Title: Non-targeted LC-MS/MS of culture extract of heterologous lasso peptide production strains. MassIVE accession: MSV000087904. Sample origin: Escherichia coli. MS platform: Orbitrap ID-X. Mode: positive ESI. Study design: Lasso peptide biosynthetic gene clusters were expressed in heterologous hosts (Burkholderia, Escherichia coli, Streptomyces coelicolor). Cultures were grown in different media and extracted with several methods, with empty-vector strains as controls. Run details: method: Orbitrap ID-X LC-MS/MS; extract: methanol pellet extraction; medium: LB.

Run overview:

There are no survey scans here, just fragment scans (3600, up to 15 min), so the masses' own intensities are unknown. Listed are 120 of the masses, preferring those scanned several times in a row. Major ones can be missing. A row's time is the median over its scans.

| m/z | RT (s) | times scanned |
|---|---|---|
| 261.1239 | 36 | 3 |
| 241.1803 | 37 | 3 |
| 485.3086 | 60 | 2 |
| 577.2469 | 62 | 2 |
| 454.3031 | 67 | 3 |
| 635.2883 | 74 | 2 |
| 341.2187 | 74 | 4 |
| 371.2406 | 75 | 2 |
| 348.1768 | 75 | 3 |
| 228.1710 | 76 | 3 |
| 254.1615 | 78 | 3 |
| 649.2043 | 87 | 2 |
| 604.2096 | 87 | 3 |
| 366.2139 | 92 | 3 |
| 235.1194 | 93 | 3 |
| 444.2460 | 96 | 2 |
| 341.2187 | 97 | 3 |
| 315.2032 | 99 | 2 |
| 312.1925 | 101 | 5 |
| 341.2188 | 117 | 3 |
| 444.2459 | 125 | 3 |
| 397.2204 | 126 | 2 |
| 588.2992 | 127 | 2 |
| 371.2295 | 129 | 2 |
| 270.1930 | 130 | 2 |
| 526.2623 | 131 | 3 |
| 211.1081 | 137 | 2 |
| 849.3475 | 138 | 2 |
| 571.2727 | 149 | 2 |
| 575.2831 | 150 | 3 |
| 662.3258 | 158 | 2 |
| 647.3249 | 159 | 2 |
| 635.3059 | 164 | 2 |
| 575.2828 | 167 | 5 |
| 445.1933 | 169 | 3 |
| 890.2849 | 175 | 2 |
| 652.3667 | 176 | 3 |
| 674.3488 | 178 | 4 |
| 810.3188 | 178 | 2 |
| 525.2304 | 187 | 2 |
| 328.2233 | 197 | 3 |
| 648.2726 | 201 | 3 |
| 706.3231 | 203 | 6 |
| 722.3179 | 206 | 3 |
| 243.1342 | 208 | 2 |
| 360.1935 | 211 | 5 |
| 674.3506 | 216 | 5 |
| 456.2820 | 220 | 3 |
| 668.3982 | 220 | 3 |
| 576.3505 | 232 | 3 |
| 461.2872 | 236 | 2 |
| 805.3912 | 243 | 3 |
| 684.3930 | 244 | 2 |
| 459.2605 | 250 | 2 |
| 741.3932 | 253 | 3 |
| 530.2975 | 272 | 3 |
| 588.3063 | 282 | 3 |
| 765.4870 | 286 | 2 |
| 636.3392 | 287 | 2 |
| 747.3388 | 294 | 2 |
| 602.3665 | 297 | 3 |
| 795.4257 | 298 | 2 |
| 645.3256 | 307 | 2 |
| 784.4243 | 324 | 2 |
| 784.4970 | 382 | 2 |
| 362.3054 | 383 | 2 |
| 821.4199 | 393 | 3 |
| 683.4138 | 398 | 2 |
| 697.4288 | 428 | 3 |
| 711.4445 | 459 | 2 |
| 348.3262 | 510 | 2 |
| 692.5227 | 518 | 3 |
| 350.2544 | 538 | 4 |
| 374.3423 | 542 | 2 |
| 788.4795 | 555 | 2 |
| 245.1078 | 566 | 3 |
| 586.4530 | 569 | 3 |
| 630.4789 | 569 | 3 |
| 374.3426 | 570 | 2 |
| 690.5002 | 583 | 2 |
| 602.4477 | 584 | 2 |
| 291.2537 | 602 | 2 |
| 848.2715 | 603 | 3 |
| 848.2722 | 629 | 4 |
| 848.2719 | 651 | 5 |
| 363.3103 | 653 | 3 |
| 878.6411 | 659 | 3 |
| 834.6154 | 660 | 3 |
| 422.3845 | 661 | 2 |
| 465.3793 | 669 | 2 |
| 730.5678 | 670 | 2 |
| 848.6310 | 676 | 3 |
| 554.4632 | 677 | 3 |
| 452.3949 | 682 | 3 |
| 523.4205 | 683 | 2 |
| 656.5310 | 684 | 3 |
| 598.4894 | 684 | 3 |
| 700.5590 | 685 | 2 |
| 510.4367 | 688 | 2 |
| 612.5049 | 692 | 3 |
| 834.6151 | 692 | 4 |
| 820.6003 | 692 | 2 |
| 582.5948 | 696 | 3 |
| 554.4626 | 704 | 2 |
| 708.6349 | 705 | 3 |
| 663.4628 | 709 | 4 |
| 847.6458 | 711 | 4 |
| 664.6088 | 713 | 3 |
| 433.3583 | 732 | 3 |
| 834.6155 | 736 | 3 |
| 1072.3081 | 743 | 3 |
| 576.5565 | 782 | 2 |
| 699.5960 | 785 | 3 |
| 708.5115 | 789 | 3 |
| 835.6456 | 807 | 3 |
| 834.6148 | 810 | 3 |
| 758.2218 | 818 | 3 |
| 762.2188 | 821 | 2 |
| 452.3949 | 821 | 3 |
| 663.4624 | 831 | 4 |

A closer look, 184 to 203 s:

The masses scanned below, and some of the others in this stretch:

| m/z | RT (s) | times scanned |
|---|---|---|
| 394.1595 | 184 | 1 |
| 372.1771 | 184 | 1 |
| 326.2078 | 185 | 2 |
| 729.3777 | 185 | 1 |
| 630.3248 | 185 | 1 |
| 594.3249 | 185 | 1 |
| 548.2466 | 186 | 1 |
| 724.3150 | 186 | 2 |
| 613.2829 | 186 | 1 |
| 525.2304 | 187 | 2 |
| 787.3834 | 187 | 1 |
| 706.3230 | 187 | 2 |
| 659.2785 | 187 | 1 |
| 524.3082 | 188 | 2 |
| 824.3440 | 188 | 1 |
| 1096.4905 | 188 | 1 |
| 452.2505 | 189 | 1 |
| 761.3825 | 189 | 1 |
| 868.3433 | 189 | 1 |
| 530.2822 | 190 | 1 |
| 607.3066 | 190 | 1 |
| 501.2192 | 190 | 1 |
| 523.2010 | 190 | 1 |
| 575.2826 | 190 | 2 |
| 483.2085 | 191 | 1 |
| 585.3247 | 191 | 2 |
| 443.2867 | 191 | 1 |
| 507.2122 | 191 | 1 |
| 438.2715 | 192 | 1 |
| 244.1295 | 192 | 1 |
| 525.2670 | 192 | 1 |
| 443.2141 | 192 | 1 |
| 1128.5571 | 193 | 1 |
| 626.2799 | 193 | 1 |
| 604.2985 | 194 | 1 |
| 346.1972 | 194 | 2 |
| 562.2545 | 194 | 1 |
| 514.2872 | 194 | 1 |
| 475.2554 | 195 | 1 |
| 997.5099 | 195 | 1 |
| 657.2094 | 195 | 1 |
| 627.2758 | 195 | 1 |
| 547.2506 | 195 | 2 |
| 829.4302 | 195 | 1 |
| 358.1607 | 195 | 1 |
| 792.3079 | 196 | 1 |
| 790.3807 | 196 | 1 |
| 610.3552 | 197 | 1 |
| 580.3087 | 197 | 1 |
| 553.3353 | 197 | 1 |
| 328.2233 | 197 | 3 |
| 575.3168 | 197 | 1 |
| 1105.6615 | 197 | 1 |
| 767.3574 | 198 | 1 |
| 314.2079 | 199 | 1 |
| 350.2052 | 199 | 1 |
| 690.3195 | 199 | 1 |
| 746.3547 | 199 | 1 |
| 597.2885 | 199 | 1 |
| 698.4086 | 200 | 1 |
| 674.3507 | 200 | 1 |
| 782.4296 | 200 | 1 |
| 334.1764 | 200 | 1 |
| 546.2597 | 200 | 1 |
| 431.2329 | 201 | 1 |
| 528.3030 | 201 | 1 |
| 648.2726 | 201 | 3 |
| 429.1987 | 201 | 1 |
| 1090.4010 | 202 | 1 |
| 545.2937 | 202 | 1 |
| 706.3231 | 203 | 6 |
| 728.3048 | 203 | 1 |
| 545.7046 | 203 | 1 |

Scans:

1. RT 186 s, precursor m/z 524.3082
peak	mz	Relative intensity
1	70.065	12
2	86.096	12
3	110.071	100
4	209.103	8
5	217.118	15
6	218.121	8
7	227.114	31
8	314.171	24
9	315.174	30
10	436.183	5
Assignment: C25H42N5O7+; most likely C25H41N5O7 as [M+H]+. No structure assigned. Likely class: Polypeptides.
Peaks:
  70.065 = C4H8N+
  86.096 = C5H12N+
  110.071 = C5H8N3+
  209.103 = C9H13N4O2+
  217.118 = C9H17N2O4+
  227.114 = C9H15N4O3+
  314.171 = C14H24N3O5+
Candidates for C25H41N5O7 [M+H]+, with the chance of each:
  CCC(C)C(NC(=O)C1CCCN1)C(=O)N1CCCC1C(=O)N1CCCC1C(=O)NC(C(=O)O)C(C)O (in silico), p=0.13
  CCC(C)C(N)C(=O)N1CCCC1C(=O)N1CCCC1C(=O)N1CCCC1C(=O)NC(C(=O)O)C(C)O (in silico), p=0.03
  none of these, p=0.84

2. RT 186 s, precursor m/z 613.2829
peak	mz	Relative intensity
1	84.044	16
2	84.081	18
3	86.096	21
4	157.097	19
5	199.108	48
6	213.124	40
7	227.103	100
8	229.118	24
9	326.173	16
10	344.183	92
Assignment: C26H41N6O11+; most likely C26H40N6O11 as [M+H]+. No structure assigned. Likely class: Polypeptides.
Peaks:
  84.044 = C4H6NO+
  84.081 = C5H10N+
  86.096 = C5H12N+
  157.097 = C7H13N2O2+
  199.108 = C9H15N2O3+
  213.124 = C10H17N2O3+
  229.118 = C10H17N2O4+
Candidates for C26H40N6O11 [M+H]+, with the chance of each:
  CC(NC(=O)C1CCC(=O)N1)C(=O)NC(CO)C(=O)N1CCCC1C(=O)NC(CCC(=O)O)C(=O)NC(C(=O)O)C(C)C (in silico), p=0.13
  none of these, p=0.87

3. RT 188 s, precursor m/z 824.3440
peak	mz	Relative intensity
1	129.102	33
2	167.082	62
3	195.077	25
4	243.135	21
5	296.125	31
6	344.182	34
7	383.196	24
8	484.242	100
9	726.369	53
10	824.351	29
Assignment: Fragments with one fitting formula: 167.082 C8H11N2O2+, 129.102 C6H13N2O+. Formula: undetermined. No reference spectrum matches.

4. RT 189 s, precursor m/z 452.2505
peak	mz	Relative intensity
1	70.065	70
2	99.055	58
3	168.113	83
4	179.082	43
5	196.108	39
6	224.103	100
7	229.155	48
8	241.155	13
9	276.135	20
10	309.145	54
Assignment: C21H34N5O6+; most likely C21H33N5O6 as [M+H]+. No structure assigned.
Peaks:
  70.065 = C4H8N+
  99.055 = C4H7N2O+
  168.113 = C8H14N3O+
  179.082 = C9H11N2O2+
  196.108 = C9H14N3O2+
  224.103 = C10H14N3O3+
  229.155 = C11H21N2O3+
  241.155 = C12H21N2O3+
  276.135 = C14H18N3O3+
  309.145 = C15H21N2O5+

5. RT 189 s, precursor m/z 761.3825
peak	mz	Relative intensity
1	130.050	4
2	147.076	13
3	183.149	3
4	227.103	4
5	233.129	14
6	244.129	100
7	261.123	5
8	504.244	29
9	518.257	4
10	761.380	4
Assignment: Ion formula probably C35H53N8O11+. Another ion of the same compound would help confirm this.
Peaks:
  147.076 = C5H11N2O3+
  233.129 = C13H17N2O2+
  244.129 = C10H18N3O4+
  261.123 = C14H17N2O3+
  761.380 = precursor

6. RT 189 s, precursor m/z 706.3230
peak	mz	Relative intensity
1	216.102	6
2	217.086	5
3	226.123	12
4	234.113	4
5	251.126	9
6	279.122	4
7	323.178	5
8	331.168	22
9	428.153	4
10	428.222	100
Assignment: C32H48N7O9S+; most likely C32H47N7O9S as [M+H]+. No structure assigned. Likely class: Polypeptides.
Peaks:
  251.126 = C10H15N6O2+
Candidates for C32H47N7O9S [M+H]+, with the chance of each:
  CSCCC(N)C(=O)NC(Cc1ccccc1)C(=O)N1CCCC1C(=O)N1CCCC1C(=O)NC(CCC(N)=O)C(=O)NC(CO)C(=O)O (in silico), p=0.19
  none of these, p=0.81

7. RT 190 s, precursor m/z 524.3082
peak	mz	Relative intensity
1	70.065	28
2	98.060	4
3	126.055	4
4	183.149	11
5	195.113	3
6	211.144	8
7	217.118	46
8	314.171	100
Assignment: C25H42N5O7+; most likely C25H41N5O7 as [M+H]+. No structure assigned. Likely class: Polypeptides.
Peaks:
  70.065 = C4H8N+
  183.149 = C10H19N2O+
  211.144 = C11H19N2O2+
  217.118 = C9H17N2O4+
  314.171 = C14H24N3O5+
Candidates for C25H41N5O7 [M+H]+, with the chance of each:
  CCC(C)C(NC(=O)C1CCCN1)C(=O)N1CCCC1C(=O)N1CCCC1C(=O)NC(C(=O)O)C(C)O (in silico), p=0.16
  CC(C)CC(NC(=O)C1CCCN1)C(=O)N1CCCC1C(=O)N1CCCC1C(=O)NC(C(=O)O)C(C)O (in silico), p=0.08
  none of these, p=0.76

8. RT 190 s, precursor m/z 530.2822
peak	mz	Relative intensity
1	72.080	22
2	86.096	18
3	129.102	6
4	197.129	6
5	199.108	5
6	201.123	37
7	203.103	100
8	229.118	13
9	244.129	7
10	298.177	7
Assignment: Ion formula probably C23H40N5O9+.
Peaks:
  72.080 = C4H10N+
  86.096 = C5H12N+
  129.102 = C6H13N2O+
  197.129 = C10H17N2O2+
  199.108 = C9H15N2O3+
  201.123 = C9H17N2O3+
  203.103 = C8H15N2O4+
  229.118 = C10H17N2O4+
  244.129 = C10H18N3O4+
Candidates for C23H39N5O9 [M+H]+, with the chance of each:
  CCC(C)C(NC(=O)C(CO)NC=O)C(=O)NC(C(=O)N1CCCC1C(=O)NC(CO)C(=O)O)C(C)C (in silico), p=0.05
  CC(C)CC(N)C(=O)NC(CC(=O)O)C(=O)NC(C(=O)N1CCCC1C(=O)NC(CO)C(=O)O)C(C)C, p=0.05
  none of these, p=0.90

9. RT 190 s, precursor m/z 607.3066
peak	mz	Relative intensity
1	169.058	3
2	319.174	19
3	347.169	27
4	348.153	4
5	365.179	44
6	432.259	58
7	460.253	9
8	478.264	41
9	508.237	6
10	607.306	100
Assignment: Tentatively CC(C)CC(NC(=O)C(CCC(N)=O)NC(=O)C1CCCN1C(=O)C(N)C(C)C)C(=O)NC(CCC(=O)O)C(=O)O or a related isomer (C26H44N6O9, [M+Na]+). Likely class: Polypeptides.
Peaks:
  169.058 = C5H10N2NaO3+
  348.153 = C15H23N3NaO5+
  478.264 = C21H37N5NaO6+
  508.237 = C21H35N5NaO8+
  607.306 = precursor
Candidates for C26H44N6O9 [M+Na]+, with the chance of each:
  CC(C)CC(NC(=O)C(CCC(N)=O)NC(=O)C1CCCN1C(=O)C(N)C(C)C)C(=O)NC(CCC(=O)O)C(=O)O, p=0.10
  CCC(C)C(NC(=O)C(CCC(N)=O)NC(=O)C1CCCN1C(=O)C(N)C(C)C)C(=O)NC(CCC(=O)O)C(=O)O (in silico), p=0.03
  none of these, p=0.87

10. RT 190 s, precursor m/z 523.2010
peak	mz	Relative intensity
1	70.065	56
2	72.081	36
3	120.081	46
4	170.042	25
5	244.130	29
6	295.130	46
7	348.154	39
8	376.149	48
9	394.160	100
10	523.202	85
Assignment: Fragments with one fitting formula: 120.081 C8H10N+, 72.081 C4H10N+, 70.065 C4H8N+. Commonly read as 120.081 (phenylalanine immonium), 70.065 (proline immonium), though other structures fit. Formula: undetermined. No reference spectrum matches.

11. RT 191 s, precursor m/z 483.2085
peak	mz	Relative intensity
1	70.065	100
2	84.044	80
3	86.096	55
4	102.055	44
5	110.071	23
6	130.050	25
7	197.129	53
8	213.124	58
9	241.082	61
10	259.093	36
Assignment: Fragments with one fitting formula: 130.050 C5H8NO3+, 110.071 C5H8N3+, 102.055 C4H8NO2+, 86.096 C5H12N+, 84.044 C4H6NO+, 70.065 C4H8N+. Commonly read as 110.071 (histidine immonium), 86.096 (leucine or isoleucine immonium), 84.044 (glutamate or glutamine fragment), though other structures fit. Ranked ion formulas (unconfirmed): C21H31N4O9+ 0.08. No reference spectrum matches.

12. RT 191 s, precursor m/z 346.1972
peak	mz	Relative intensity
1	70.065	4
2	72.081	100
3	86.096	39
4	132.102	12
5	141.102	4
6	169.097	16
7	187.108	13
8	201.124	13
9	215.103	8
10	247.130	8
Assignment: C15H28N3O6+; most likely C15H27N3O6 as [M+H]+. No structure assigned. Likely class: Polypeptides.
Peaks:
  70.065 = C4H8N+
  72.081 = C4H10N+
  86.096 = C5H12N+
  132.102 = C6H14NO2+
  169.097 = C8H13N2O2+
  187.108 = C8H15N2O3+
  201.124 = C9H17N2O3+
  215.103 = C9H15N2O4+
  247.130 = C10H19N2O5+
Candidates for C15H27N3O6 [M+H]+, with the chance of each:
  Val-Asp-Ile, CCC(C)C(NC(=O)C(CC(=O)O)NC(=O)C(N)C(C)C)C(=O)O, p=0.09
  Val-Asp-Leu, CC(C)CC(NC(=O)C(CC(=O)O)NC(=O)C(N)C(C)C)C(=O)O, p=0.07
  none of these, p=0.84

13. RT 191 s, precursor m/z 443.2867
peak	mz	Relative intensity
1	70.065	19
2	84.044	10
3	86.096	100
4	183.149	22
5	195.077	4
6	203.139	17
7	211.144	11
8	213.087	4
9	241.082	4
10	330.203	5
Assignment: C21H39N4O6+; most likely C21H38N4O6 as [M+H]+. No structure assigned. Likely class: Polypeptides.
Peaks:
  70.065 = C4H8N+
  84.044 = C4H6NO+
  86.096 = C5H12N+
  183.149 = C10H19N2O+
  203.139 = C9H19N2O3+
  211.144 = C11H19N2O2+
  330.203 = C15H28N3O5+
Candidates for C21H38N4O6 [M+H]+, with the chance of each:
  CCC(C)C(N)C(=O)N1CCCC1C(=O)NC(C(=O)NC(C(=O)O)C(C)O)C(C)CC (in silico), p=0.06
  CCC(C)C(N)C(=O)N1CCCC1C(=O)NC(CC(C)C)C(=O)NC(C(=O)O)C(C)O (in silico), p=0.04
  none of these, p=0.90

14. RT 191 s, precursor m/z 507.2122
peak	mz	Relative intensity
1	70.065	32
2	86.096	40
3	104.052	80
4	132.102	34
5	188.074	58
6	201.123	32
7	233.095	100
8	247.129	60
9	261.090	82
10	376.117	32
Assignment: C20H35N4O9S+; most likely C20H34N4O9S as [M+H]+. No structure assigned. Likely class: Polypeptides.
Peaks:
  70.065 = C4H8N+
  86.096 = C5H12N+
  104.052 = C4H10NS+
  132.102 = C6H14NO2+
  188.074 = C8H14NO2S+
  201.123 = C9H17N2O3+
  247.129 = C10H19N2O5+
  376.117 = C14H22N3O7S+
Candidates for C20H34N4O9S [M+H]+, with the chance of each:
  CCC(C)C(NC(=O)C(CC(=O)O)NC(=O)C(CCC(=O)O)NC(=O)C(N)CCSC)C(=O)O (in silico), p=0.05
  CSCCC(N)C(=O)NC(CCC(=O)O)C(=O)NC(CC(=O)O)C(=O)NC(CC(C)C)C(=O)O (in silico), p=0.05
  none of these, p=0.90

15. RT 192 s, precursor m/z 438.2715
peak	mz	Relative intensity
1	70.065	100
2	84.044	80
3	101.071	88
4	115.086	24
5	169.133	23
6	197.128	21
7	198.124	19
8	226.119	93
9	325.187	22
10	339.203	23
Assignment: C21H36N5O5+; most likely C21H35N5O5 as [M+H]+. No structure assigned. Likely class: Carboxylic acids and derivatives.
Peaks:
  70.065 = C4H8N+
  84.044 = C4H6NO+
  101.071 = C4H9N2O+
  115.086 = C5H11N2O+
  169.133 = C9H17N2O+
  197.128 = C10H17N2O2+
  198.124 = C9H16N3O2+
  226.119 = C10H16N3O3+
  325.187 = C15H25N4O4+
  339.203 = C16H27N4O4+

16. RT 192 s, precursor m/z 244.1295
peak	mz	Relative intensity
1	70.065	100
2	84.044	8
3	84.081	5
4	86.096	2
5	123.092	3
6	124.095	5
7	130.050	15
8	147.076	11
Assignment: Composition C10H18N3O4+; not identified further. Likely class: Carboxylic acids and derivatives.
Peaks:
  70.065 = C4H8N+
  84.044 = C4H6NO+
  84.081 = C5H10N+
  130.050 = C5H8NO3+
  147.076 = C5H11N2O3+

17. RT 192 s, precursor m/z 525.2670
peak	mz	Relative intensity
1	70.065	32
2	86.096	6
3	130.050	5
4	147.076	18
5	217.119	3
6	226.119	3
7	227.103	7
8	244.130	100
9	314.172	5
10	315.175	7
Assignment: C23H37N6O8+; most likely C23H36N6O8 as [M+H]+. No structure assigned. Likely class: Polypeptides.
Peaks:
  70.065 = C4H8N+
  86.096 = C5H12N+
  130.050 = C5H8NO3+
  147.076 = C5H11N2O3+
  244.130 = C10H18N3O4+
  315.175 = C11H27N2O8+
Candidates for C23H36N6O8 [M+H]+, with the chance of each:
  CC(C)CC(NC(=O)CNC(=O)C1CCC(=O)N1)C(=O)N1CCCC1C(=O)NC(CCC(N)=O)C(=O)O (in silico), p=0.09
  CCC(C)C(NC(=O)CNC(=O)C1CCC(=O)N1)C(=O)N1CCCC1C(=O)NC(CCC(N)=O)C(=O)O (in silico), p=0.04
  none of these, p=0.87

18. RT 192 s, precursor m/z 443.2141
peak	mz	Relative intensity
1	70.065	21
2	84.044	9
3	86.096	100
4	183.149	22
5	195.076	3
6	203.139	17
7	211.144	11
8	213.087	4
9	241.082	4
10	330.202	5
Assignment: Ion formula probably C19H31N4O8+.
Peaks:
  70.065 = C4H8N+
  84.044 = C4H6NO+
  86.096 = C5H12N+
  183.149 = C10H19N2O+
  203.139 = C9H19N2O3+
  211.144 = C11H19N2O2+
  241.082 = C10H13N2O5+
  330.202 = C15H28N3O5+

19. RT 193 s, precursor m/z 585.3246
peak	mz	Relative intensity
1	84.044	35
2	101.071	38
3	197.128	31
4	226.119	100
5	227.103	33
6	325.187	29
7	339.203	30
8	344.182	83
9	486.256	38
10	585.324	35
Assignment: Elutes with scan 9, and together they fit one molecule, C26H44N6O9, as [M+Na]+ there and [M+H]+ here. The ion is then C26H45N6O9+.
Peaks:
  84.044 = C4H6NO+
  101.071 = C4H9N2O+
  197.128 = C10H17N2O2+
  226.119 = C10H16N3O3+
  227.103 = C10H15N2O4+
  325.187 = C15H25N4O4+
  339.203 = C16H27N4O4+
  344.182 = C15H26N3O6+
  486.256 = C21H36N5O8+
  585.324 = precursor

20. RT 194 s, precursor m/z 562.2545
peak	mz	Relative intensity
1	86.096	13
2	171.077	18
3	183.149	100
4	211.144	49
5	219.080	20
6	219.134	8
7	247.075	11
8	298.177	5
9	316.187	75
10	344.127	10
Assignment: C23H40N5O9S+; most likely C23H39N5O9S as [M+H]+. No structure assigned. Likely class: Polypeptides.
Peaks:
  86.096 = C5H12N+
  171.077 = C7H11N2O3+
  183.149 = C10H19N2O+
  211.144 = C11H19N2O2+
  219.134 = C9H19N2O4+
  298.177 = C14H24N3O4+
  316.187 = C14H26N3O5+
  344.127 = C14H22N3O5S+
Candidates for C23H39N5O9S [M+H]+, with the chance of each:
  CCC(C)C(NC(=O)C1CCCN1C(=O)C(CCSC)NC(=O)C(N)CC(=O)O)C(=O)NC(CO)C(=O)O (in silico), p=0.11
  CSCCC(NC(=O)C(N)CC(=O)O)C(=O)N1CCCC1C(=O)NC(CC(C)C)C(=O)NC(CO)C(=O)O (in silico), p=0.06
  none of these, p=0.83

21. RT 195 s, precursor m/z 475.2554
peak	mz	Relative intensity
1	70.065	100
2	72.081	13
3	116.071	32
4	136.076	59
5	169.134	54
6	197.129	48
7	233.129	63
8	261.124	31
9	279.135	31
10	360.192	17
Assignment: C24H35N4O6+; most likely C24H34N4O6 as [M+H]+. No structure assigned. Likely class: Polypeptides.
Peaks:
  70.065 = C4H8N+
  72.081 = C4H10N+
  116.071 = C5H10NO2+
  136.076 = C8H10NO+
  169.134 = C9H17N2O+
  197.129 = C10H17N2O2+
  233.129 = C13H17N2O2+
  261.124 = C14H17N2O3+
  279.135 = C14H19N2O4+
  360.192 = C19H26N3O4+
Candidates for C24H34N4O6 [M+H]+, with the chance of each:
  CC(C)C(N)C(=O)N1CCCC1C(=O)NC(Cc1ccc(O)cc1)C(=O)N1CCCC1C(=O)O (in silico), p=0.22
  none of these, p=0.78

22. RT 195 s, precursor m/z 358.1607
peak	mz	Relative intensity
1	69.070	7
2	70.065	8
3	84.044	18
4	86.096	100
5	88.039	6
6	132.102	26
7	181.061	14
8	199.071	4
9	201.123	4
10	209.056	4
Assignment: C15H24N3O7+; most likely C15H23N3O7 as [M+H]+. No structure assigned.
Peaks:
  69.070 = C5H9+
  70.065 = C4H8N+
  84.044 = C4H6NO+
  86.096 = C5H12N+
  88.039 = C3H6NO2+
  132.102 = C6H14NO2+
  181.061 = C8H9N2O3+
  201.123 = C9H17N2O3+
  209.056 = C9H9N2O4+
Candidates for C15H23N3O7 [M+H]+, with the chance of each:
  CCC(C)C(NC(=O)C(CC(=O)O)NC(=O)C1CCC(=O)N1)C(=O)O (in silico), p=0.14
  none of these, p=0.86

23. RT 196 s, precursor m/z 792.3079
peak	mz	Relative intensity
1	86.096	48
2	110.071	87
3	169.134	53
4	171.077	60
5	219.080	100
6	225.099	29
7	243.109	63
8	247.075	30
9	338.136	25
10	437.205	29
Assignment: Fragments with one fitting formula: 171.077 C7H11N2O3+, 169.134 C9H17N2O+, 110.071 C5H8N3+, 86.096 C5H12N+. Commonly read as 110.071 (histidine immonium), 86.096 (leucine or isoleucine immonium), though other structures fit. Formula: undetermined. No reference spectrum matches.

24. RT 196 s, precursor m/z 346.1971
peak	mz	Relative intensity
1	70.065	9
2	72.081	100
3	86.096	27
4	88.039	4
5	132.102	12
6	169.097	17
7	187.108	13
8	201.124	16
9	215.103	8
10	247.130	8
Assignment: C15H28N3O6+; most likely C15H27N3O6 as [M+H]+. No structure assigned. Likely class: Polypeptides.
Peaks:
  70.065 = C4H8N+
  72.081 = C4H10N+
  86.096 = C5H12N+
  132.102 = C6H14NO2+
  169.097 = C8H13N2O2+
  187.108 = C8H15N2O3+
  201.124 = C9H17N2O3+
  215.103 = C9H15N2O4+
  247.130 = C10H19N2O5+
Candidates for C15H27N3O6 [M+H]+, with the chance of each:
  Val-Asp-Ile, CCC(C)C(NC(=O)C(CC(=O)O)NC(=O)C(N)C(C)C)C(=O)O, p=0.09
  Val-Asp-Leu, CC(C)CC(NC(=O)C(CC(=O)O)NC(=O)C(N)C(C)C)C(=O)O, p=0.07
  none of these, p=0.84

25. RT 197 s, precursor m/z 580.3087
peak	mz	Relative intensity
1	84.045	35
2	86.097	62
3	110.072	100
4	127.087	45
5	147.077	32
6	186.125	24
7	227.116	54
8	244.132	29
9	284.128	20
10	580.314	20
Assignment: Fragments with one fitting formula: 86.097 C5H12N+, 84.045 C4H6NO+. Commonly read as 86.097 (leucine or isoleucine immonium), 84.045 (glutamate or glutamine fragment), though other structures fit. Formula: undetermined. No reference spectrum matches.

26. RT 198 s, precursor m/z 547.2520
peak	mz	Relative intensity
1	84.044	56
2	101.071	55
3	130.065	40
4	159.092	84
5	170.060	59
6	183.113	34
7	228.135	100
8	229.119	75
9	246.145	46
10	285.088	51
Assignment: Comes out with scan 17, and together they fit one molecule, C23H36N6O8, as [M+H]+ there and [M+Na]+ here. Without that clue: C25H35N6O8+; most likely C25H34N6O8 as [M+H]+. No structure assigned. Likely class: Polypeptides.
Peaks:
  84.044 = C4H6NO+
  101.071 = C4H9N2O+
  130.065 = C9H8N+
  159.092 = C10H11N2+
  170.060 = C11H8NO+
  183.113 = C9H15N2O2+
  228.135 = C10H18N3O3+
  246.145 = C10H20N3O4+
Candidates for C25H34N6O8 [M+H]+, with the chance of each:
  CC(C)C(NC(=O)C(CCC(N)=O)NC(=O)C(CC(=O)O)NC(=O)C(N)Cc1c[nH]c2ccccc12)C(=O)O (in silico), p=0.22
  none of these, p=0.78

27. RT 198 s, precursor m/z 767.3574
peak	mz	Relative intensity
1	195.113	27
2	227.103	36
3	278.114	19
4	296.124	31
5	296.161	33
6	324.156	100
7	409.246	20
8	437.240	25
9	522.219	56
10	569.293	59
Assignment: C33H51N8O13+; most likely C33H50N8O13 as [M+H]+. No structure assigned. Likely class: Polypeptides.
Peaks:
  195.113 = C10H15N2O2+
  227.103 = C10H15N2O4+

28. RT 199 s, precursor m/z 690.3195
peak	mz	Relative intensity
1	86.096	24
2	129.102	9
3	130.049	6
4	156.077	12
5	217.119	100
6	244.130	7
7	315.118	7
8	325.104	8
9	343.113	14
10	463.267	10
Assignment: Fragments with one fitting formula: 130.049 C5H8NO3+, 86.096 C5H12N+. Commonly read as 86.096 (leucine or isoleucine immonium), though other structures fit. Formula: undetermined. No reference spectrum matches.

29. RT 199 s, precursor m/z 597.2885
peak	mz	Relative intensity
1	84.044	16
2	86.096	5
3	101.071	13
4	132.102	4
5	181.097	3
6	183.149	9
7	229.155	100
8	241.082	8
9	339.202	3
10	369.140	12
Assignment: C26H41N6O10+; most likely C26H40N6O10 as [M+H]+. No structure assigned.
Peaks:
  84.044 = C4H6NO+
  86.096 = C5H12N+
  101.071 = C4H9N2O+
  132.102 = C6H14NO2+
  183.149 = C10H19N2O+
  229.155 = C11H21N2O3+
  369.140 = C15H21N4O7+
Candidates for C26H40N6O10 [M+H]+, with the chance of each:
  CCC(C)C(NC(=O)C1CCCN1C(=O)C(CCC(N)=O)NC(=O)C(CCC(=O)O)NC(=O)C1CCC(=O)N1)C(=O)O (in silico), p=0.11
  CC(C)CC(NC(=O)C1CCCN1C(=O)C(CCC(N)=O)NC(=O)C(CCC(=O)O)NC(=O)C1CCC(=O)N1)C(=O)O (in silico), p=0.03
  none of these, p=0.86

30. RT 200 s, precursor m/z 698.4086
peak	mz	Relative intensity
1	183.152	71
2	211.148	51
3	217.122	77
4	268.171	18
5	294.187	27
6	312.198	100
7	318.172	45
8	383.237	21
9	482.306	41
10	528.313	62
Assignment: C32H56N7O10+; most likely C32H55N7O10 as [M+H]+. No structure assigned. Likely class: Polypeptides.
Peaks:
  211.148 = C16H19+
  217.122 = C14H17O2+
  294.187 = C9H24N7O4+
  312.198 = C9H26N7O5+
  528.313 = C23H42N7O7+

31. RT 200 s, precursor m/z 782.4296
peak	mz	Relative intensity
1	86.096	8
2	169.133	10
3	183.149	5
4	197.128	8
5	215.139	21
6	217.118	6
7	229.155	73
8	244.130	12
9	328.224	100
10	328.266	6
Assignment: Fragments with one fitting formula: 169.133 C9H17N2O+, 86.096 C5H12N+. Formula: undetermined. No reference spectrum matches.

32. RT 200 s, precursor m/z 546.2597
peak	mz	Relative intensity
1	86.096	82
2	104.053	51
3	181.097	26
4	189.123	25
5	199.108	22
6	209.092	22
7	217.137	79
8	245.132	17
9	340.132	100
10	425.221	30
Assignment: C23H40N5O8S+; most likely C23H39N5O8S as [M+H]+. No structure assigned. Likely class: Polypeptides.
Peaks:
  86.096 = C5H12N+
  104.053 = C4H10NS+
  181.097 = C9H13N2O2+
  189.123 = C8H17N2O3+
  199.108 = C9H15N2O3+
  209.092 = C10H13N2O3+
  217.137 = C10H21N2OS+
  340.132 = C15H22N3O4S+
Candidates for C23H39N5O8S [M+H]+, with the chance of each:
  CSCCC(NC(=O)C1CCCN1C(=O)C(N)CCC(=O)O)C(=O)NC(CC(C)C)C(=O)NCC(=O)O (in silico), p=0.12
  CCC(C)C(NC(=O)C(CCSC)NC(=O)C1CCCN1C(=O)C(N)CCC(=O)O)C(=O)NCC(=O)O (in silico), p=0.04
  none of these, p=0.84

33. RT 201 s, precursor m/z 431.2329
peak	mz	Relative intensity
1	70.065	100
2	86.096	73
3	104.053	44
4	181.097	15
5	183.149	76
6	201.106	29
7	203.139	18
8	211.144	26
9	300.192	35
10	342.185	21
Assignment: C19H35N4O5S+; most likely C19H34N4O5S as [M+H]+. No structure assigned. Likely class: Polypeptides.
Peaks:
  70.065 = C4H8N+
  86.096 = C5H12N+
  104.053 = C4H10NS+
  181.097 = C9H13N2O2+
  183.149 = C10H19N2O+
  201.106 = C9H17N2OS+
  203.139 = C9H19N2O3+
  211.144 = C11H19N2O2+
  300.192 = C14H26N3O4+
  342.185 = C16H28N3O3S+
Candidates for C19H34N4O5S [M+H]+, with the chance of each:
  CSCCC(N)C(=O)N1CCCC1C(=O)NC(CC(C)C)C(=O)NC(C)C(=O)O (in silico), p=0.06
  CCC(C)C(NC(=O)C1CCCN1C(=O)C(N)CCSC)C(=O)NC(C)C(=O)O (in silico), p=0.04
  none of these, p=0.90

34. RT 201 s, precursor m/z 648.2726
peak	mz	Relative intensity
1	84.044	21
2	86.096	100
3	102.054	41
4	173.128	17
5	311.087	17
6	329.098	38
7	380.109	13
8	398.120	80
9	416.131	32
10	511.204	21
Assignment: C26H42N5O14+; most likely C26H41N5O14 as [M+H]+. No structure assigned.
Peaks:
  84.044 = C4H6NO+
  86.096 = C5H12N+
  102.054 = C4H8NO2+
  173.128 = C8H17N2O2+
  311.087 = C13H15N2O7+
  329.098 = C13H17N2O8+
  380.109 = C16H18N3O8+
  398.120 = C16H20N3O9+
  416.131 = C16H22N3O10+

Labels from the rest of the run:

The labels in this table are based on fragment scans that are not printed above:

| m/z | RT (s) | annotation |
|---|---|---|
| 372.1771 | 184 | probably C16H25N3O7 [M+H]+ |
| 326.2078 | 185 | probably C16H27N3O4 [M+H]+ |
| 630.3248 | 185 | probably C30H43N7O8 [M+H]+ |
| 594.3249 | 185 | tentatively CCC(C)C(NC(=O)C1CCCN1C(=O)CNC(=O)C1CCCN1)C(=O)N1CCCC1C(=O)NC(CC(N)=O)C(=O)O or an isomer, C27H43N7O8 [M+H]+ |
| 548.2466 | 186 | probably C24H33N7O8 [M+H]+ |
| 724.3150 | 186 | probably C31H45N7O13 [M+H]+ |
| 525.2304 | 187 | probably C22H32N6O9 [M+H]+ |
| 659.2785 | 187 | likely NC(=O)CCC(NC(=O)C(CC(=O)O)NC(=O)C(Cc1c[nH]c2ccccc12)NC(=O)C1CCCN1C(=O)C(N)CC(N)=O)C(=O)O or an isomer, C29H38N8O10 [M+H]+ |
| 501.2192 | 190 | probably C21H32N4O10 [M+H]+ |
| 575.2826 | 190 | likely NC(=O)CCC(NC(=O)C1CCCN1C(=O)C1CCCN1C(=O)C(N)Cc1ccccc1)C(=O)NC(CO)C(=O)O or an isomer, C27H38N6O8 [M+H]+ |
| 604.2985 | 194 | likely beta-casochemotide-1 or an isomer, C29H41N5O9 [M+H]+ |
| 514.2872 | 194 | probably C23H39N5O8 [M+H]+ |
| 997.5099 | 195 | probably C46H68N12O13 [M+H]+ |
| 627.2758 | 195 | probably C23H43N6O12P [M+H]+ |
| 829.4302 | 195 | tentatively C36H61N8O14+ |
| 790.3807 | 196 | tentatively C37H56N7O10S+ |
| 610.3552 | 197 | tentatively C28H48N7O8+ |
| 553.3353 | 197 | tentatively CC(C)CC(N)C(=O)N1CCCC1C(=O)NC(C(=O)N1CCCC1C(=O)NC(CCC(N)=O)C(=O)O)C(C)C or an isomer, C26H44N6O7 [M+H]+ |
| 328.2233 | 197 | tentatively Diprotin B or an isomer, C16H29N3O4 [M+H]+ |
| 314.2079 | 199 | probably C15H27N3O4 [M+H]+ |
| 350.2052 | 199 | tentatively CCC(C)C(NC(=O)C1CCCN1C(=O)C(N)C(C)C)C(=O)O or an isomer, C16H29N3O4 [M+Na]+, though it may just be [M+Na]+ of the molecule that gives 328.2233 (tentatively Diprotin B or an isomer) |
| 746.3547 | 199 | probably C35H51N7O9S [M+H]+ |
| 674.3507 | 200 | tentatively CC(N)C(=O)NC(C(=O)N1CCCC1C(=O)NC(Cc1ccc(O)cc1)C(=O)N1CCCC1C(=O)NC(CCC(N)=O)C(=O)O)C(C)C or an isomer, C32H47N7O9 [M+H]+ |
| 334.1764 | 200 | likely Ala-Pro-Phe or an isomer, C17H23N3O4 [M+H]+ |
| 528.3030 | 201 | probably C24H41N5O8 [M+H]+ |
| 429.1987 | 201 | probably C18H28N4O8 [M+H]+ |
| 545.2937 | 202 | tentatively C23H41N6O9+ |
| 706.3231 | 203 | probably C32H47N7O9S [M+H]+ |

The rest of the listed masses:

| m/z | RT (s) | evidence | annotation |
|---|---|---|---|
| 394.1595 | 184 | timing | probably [M+Na]+ of the molecule that gives 372.1771 (C16H25N3O7) |
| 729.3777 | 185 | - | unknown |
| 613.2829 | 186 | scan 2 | probably C26H40N6O11 [M+H]+ |
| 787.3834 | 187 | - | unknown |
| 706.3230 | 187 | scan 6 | probably C32H47N7O9S [M+H]+ |
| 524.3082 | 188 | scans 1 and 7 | probably C25H41N5O7 [M+H]+ |
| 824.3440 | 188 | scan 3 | unknown |
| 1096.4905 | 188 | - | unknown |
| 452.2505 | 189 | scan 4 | probably C21H33N5O6 [M+H]+ |
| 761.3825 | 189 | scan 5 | tentatively C35H53N8O11+ |
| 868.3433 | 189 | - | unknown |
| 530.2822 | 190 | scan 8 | tentatively C23H40N5O9+ |
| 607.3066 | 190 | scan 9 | tentatively CC(C)CC(NC(=O)C(CCC(N)=O)NC(=O)C1CCCN1C(=O)C(N)C(C)C)C(=O)NC(CCC(=O)O)C(=O)O or an isomer, C26H44N6O9 [M+Na]+ |
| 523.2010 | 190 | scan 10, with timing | probably [M+Na]+ of the molecule that gives 501.2192 (C21H32N4O10) |
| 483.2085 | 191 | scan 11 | unknown |
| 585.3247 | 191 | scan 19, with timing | probably [M+H]+ of the molecule that gives 607.3066 (C26H44N6O9) |
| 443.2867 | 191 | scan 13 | probably C21H38N4O6 [M+H]+ |
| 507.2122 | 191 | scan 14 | probably C20H34N4O9S [M+H]+ |
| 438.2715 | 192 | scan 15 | probably C21H35N5O5 [M+H]+ |
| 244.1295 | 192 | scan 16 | C10H18N3O4+ |
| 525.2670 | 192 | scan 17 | probably C23H36N6O8 [M+H]+ |
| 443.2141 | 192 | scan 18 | tentatively C19H31N4O8+ |
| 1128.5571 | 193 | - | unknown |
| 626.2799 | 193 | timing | probably [M+Na]+ of the molecule that gives 604.2985 (likely beta-casochemotide-1 or an isomer) |
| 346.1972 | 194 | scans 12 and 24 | probably C15H27N3O6 [M+H]+ |
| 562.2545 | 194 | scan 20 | probably C23H39N5O9S [M+H]+ |
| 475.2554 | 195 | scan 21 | probably C24H34N4O6 [M+H]+ |
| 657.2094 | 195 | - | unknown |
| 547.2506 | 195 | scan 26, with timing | probably C25H34N6O8 [M+H]+, though it may just be [M+Na]+ of the molecule that gives 525.2670 (C23H36N6O8) |
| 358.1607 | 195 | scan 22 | probably C15H23N3O7 [M+H]+ |
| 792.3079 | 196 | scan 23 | unknown |
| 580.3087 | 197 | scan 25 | unknown |
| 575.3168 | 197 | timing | probably [M+Na]+ of the molecule that gives 553.3353 (C26H44N6O7) |
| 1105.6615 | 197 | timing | probably [2M+H]+ of the molecule that gives 553.3353 (C26H44N6O7) |
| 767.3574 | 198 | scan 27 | probably C33H50N8O13 [M+H]+ |
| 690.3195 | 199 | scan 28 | unknown |
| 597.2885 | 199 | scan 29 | probably C26H40N6O10 [M+H]+ |
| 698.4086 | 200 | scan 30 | probably C32H55N7O10 [M+H]+ |
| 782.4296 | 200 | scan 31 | unknown |
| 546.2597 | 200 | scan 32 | probably C23H39N5O8S [M+H]+ |
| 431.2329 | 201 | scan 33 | probably C19H34N4O5S [M+H]+ |
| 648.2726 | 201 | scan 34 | probably C26H41N5O14 [M+H]+ |
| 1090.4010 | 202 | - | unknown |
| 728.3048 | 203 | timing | probably [M+Na]+ of the molecule that gives 706.3231 (C32H47N7O9S) |
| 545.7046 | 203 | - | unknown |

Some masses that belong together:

- At 184 s, 2 masses probably come from one molecule, C16H25N3O7: 372.1771 [M+H]+ and 394.1595 [M+Na]+.
- At 190 s, 2 masses probably come from one molecule, tentatively CC(C)CC(NC(=O)C(CCC(N)=O)NC(=O)C1CCCN1C(=O)C(N)C(C)C)C(=O)NC(CCC(=O)O)C(=O)O or an isomer (C26H44N6O9): 607.3066 [M+Na]+ and 585.3247 [M+H]+.
- At 190 s, 2 masses probably come from one molecule, C21H32N4O10: 501.2192 [M+H]+ and 523.2010 [M+Na]+.
- At 194 s, 2 masses probably come from one molecule, likely beta-casochemotide-1 or an isomer (C29H41N5O9): 604.2985 [M+H]+ and 626.2799 [M+Na]+.
- At 197 s, 3 masses probably come from one molecule, tentatively CC(C)CC(N)C(=O)N1CCCC1C(=O)NC(C(=O)N1CCCC1C(=O)NC(CCC(N)=O)C(=O)O)C(C)C or an isomer (C26H44N6O7): 553.3353 [M+H]+, 575.3168 [M+Na]+ and 1105.6615 [2M+H]+.
- At 203 s, 2 masses probably come from one molecule, C32H47N7O9S: 706.3231 [M+H]+ and 728.3048 [M+Na]+.